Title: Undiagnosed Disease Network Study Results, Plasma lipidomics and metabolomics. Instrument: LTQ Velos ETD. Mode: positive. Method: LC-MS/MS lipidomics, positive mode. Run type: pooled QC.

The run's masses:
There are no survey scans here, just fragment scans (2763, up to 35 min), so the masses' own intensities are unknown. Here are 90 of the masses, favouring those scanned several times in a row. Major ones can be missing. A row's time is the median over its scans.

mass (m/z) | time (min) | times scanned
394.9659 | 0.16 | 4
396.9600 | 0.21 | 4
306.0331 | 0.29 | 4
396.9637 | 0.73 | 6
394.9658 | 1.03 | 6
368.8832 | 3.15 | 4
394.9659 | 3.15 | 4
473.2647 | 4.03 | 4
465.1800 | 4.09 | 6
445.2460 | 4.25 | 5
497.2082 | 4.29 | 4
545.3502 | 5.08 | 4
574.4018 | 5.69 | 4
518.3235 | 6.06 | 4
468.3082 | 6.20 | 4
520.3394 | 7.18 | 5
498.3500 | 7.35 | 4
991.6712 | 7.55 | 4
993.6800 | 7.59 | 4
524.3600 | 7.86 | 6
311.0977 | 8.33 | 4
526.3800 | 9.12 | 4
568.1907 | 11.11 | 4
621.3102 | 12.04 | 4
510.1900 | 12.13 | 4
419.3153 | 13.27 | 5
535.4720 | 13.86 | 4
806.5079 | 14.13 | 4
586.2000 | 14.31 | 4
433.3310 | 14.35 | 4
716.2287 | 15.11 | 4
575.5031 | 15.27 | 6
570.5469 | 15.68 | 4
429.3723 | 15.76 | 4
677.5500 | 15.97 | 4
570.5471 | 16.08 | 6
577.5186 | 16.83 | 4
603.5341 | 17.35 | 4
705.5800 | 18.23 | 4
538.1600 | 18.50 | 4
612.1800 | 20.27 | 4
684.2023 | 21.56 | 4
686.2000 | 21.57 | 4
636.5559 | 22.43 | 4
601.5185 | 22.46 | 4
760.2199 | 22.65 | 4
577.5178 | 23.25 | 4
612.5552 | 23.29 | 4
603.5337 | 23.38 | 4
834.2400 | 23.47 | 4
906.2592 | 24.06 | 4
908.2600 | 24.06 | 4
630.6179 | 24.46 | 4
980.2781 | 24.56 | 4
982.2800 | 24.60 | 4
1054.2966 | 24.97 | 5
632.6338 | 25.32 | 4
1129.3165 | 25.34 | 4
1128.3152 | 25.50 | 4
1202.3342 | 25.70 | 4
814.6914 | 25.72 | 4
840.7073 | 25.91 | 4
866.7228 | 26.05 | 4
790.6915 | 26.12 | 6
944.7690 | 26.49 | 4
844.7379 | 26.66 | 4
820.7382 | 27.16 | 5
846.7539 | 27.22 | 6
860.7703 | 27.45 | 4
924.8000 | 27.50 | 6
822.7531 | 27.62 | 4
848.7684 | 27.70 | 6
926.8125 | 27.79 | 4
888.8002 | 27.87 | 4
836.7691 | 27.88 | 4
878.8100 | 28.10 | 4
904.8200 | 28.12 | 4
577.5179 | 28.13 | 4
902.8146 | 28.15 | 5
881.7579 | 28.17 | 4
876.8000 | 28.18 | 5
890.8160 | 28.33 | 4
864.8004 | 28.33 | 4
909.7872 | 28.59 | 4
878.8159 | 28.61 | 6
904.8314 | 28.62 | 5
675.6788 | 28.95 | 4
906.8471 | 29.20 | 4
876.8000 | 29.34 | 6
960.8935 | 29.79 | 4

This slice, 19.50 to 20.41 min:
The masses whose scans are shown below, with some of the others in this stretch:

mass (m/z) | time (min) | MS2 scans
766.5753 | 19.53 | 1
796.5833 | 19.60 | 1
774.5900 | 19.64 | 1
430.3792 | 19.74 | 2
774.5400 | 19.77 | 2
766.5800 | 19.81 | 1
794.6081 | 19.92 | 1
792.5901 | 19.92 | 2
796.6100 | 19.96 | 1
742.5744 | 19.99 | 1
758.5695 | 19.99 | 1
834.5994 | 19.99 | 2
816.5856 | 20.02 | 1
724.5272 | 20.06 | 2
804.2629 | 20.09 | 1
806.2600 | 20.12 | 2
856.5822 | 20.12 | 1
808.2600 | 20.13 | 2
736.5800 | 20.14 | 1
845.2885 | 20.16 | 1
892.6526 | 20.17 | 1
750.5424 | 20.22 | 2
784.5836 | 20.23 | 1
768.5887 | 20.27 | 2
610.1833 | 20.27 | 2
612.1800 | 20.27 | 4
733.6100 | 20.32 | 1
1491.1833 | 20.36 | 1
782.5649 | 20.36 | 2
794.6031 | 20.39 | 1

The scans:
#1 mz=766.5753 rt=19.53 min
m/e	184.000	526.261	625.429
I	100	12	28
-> Ion formula probably C44H81NO7P+. A better scan would help confirm this.
Peak formulas, by exact mass: m/z 184.000 C3H7NO6P+

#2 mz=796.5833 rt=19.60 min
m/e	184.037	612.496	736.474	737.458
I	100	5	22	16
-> Ion C45H83NO8P+, likely [M+H]+ of C45H82NO8P; structure open. Likely class: Glycerophospholipids. A better scan would help confirm this.
Peak formulas, by exact mass: m/z 612.496 C32H71NO7P+; m/z 184.037 C4H11NO5P+

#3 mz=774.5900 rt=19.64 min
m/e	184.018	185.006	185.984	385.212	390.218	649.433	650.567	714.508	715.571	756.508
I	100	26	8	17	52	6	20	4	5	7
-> Ion formula probably C43H83NO8P+. The selected precursor is its M+2 isotope peak.

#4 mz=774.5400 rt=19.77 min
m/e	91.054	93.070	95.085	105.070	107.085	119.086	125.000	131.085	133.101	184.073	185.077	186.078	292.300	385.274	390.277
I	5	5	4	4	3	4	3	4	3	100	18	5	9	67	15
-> Composition C45H77NO7P+; not identified further. Likely class: Glycerophospholipids.
Peak formulas, by exact mass: m/z 390.277 C20H41NO4P+; m/z 385.274 C25H37O3+; m/z 292.300 C20H38N+; m/z 184.073 C5H15NO4P+; m/z 131.085 C10H11+; m/z 119.086 C9H11+; m/z 105.070 C8H9+; m/z 93.070 C7H9+; m/z 91.054 C7H7+

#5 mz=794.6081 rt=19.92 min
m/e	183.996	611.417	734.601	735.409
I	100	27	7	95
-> Ion formula probably C46H85NO7P+. A better scan would help confirm this. Some main peaks are unassigned, so the spectrum may be mixed.

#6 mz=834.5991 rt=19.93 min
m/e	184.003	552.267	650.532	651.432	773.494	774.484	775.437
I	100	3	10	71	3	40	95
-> Ion formula probably C48H85NO8P+. A better scan would help confirm this.

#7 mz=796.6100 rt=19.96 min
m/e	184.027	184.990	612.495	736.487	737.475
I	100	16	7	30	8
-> Ion formula probably C46H85NO7P+. The selected precursor is its M+2 isotope peak.

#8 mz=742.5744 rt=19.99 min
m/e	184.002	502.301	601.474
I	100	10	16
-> Ion formula probably C42H81NO7P+. A better scan would help confirm this.

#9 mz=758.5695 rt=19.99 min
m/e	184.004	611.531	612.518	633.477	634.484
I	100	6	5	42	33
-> Ion C42H81NO8P+, likely [M+H]+ of C42H80NO8P; structure open. Likely class: Glycerophospholipids. A better scan would help confirm this.

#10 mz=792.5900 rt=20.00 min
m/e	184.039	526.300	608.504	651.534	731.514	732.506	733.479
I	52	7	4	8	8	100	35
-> Ion formula probably C46H83NO7P+. A better scan would help confirm this.
Peak formulas, by exact mass: m/z 732.506 C43H73O7P+•; m/z 184.039 C11H6NO2+

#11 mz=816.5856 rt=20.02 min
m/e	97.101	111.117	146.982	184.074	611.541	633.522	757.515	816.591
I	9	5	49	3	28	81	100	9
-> Ion C46H84NNaO7P+, likely [M+Na]+ of C46H84NO7P; structure open. Likely class: Glycerophospholipids.
Peak formulas, by exact mass: m/z 816.591 precursor; m/z 757.515 C43H75NaO7P+ (loss of C3H9N); m/z 611.541 C41H71O3+; m/z 146.982 C2H5NaO4P+; m/z 111.117 C8H15+; m/z 97.101 C7H13+

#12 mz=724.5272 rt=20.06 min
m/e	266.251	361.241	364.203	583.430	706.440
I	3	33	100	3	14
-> Ion formula probably C41H75NO7P+. A better scan would help confirm this.
Peak formulas, by exact mass: m/z 364.203 C20H31NO3P+; m/z 361.241 C25H31NO+•

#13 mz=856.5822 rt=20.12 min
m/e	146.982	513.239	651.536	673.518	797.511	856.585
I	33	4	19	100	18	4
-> Tentatively the lipid PC 40:6 (C48H84NO8P, [M+Na]+).
Peak formulas, by exact mass: m/z 856.585 precursor; m/z 797.511 C45H75NaO8P+ (loss of C3H9N); m/z 651.536 C43H71O4+; m/z 146.982 C2H5NaO4P+

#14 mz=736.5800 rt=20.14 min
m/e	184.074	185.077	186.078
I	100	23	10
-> Tentatively the lipid PC O-32:0;O (C40H82NO8P, [M+H]+).
Peak formulas, by exact mass: m/z 184.074 C5H15NO4P+

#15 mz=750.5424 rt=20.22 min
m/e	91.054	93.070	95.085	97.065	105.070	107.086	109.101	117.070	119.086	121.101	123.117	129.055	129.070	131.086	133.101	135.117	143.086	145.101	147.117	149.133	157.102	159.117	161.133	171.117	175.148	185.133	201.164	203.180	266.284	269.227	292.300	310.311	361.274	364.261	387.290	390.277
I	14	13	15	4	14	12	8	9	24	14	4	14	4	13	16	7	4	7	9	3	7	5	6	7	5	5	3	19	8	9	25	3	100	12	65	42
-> Composition C43H77NO7P+; not identified further. Likely class: Glycerophospholipids.
Peak formulas, by exact mass: m/z 390.277 C20H41NO4P+; m/z 387.290 C25H39O3+; m/z 364.261 C18H39NO4P+; m/z 361.274 C23H37O3+; m/z 292.300 C20H38N+; m/z 269.227 C20H29+; m/z 266.284 C18H36N+; m/z 203.180 C15H23+; m/z 185.133 C14H17+; m/z 175.148 C13H19+; m/z 171.117 C13H15+; m/z 161.133 C12H17+; m/z 159.117 C12H15+; m/z 157.102 C12H13+; m/z 147.117 C11H15+; m/z 145.101 C11H13+; m/z 135.117 C10H15+; m/z 133.101 C10H13+; m/z 131.086 C10H11+; m/z 129.055 C6H9O3+; m/z 121.101 C9H13+; m/z 119.086 C9H11+; m/z 117.070 C9H9+; m/z 109.101 C8H13+; m/z 107.086 C8H11+; m/z 105.070 C8H9+; m/z 95.085 C7H11+; m/z 93.070 C7H9+; m/z 91.054 C7H7+

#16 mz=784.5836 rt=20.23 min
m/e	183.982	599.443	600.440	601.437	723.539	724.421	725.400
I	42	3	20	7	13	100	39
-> Ion formula probably C44H83NO8P+. Some main peaks are unassigned, so the spectrum may be mixed.

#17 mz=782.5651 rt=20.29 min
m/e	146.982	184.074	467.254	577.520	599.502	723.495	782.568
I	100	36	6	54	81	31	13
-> Lipid PC 34:1 (C42H82NO8P, [M+Na]+); chains and positions are not fixed.
Peak formulas, by exact mass: m/z 782.568 precursor; m/z 723.495 C39H73NaO8P+ (loss of C3H9N); m/z 577.520 C37H69O4+; m/z 467.254 C23H41NaO6P+; m/z 146.982 C2H5NaO4P+

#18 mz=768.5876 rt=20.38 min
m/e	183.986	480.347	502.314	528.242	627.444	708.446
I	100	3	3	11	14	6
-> Ion formula probably C44H83NO7P+. A better scan would help confirm this.

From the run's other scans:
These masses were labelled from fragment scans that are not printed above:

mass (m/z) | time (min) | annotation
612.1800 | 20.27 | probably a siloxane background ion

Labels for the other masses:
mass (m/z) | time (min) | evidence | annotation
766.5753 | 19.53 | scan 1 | tentatively C44H81NO7P+
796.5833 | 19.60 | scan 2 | probably C45H82NO8P [M+H]+
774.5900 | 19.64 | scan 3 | perhaps an isotope peak of C43H83NO8P+
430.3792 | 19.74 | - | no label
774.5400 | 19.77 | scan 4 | C45H77NO7P+
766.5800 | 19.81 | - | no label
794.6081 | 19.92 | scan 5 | tentatively C46H85NO7P+ (the spectrum may be mixed)
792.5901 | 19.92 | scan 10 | tentatively C46H83NO7P+
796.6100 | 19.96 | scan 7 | perhaps an isotope peak of C46H85NO7P+
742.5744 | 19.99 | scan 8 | tentatively C42H81NO7P+
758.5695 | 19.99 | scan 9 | probably C42H80NO8P [M+H]+
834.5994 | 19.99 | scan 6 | tentatively C48H85NO8P+
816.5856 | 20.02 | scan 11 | probably C46H84NO7P [M+Na]+
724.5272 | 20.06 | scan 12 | tentatively C41H75NO7P+
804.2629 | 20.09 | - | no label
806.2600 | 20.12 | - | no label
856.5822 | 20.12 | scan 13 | tentatively PC 40:6, C48H84NO8P [M+Na]+
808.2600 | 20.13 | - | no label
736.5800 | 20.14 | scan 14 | tentatively PC O-32:0;O, C40H82NO8P [M+H]+
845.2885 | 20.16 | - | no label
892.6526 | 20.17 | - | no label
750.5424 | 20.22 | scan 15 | C43H77NO7P+
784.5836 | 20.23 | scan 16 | tentatively C44H83NO8P+ (the spectrum may be mixed)
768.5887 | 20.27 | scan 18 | tentatively C44H83NO7P+
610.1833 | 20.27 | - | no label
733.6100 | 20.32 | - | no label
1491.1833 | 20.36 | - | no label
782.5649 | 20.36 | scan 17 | PC 34:1, C42H82NO8P [M+Na]+
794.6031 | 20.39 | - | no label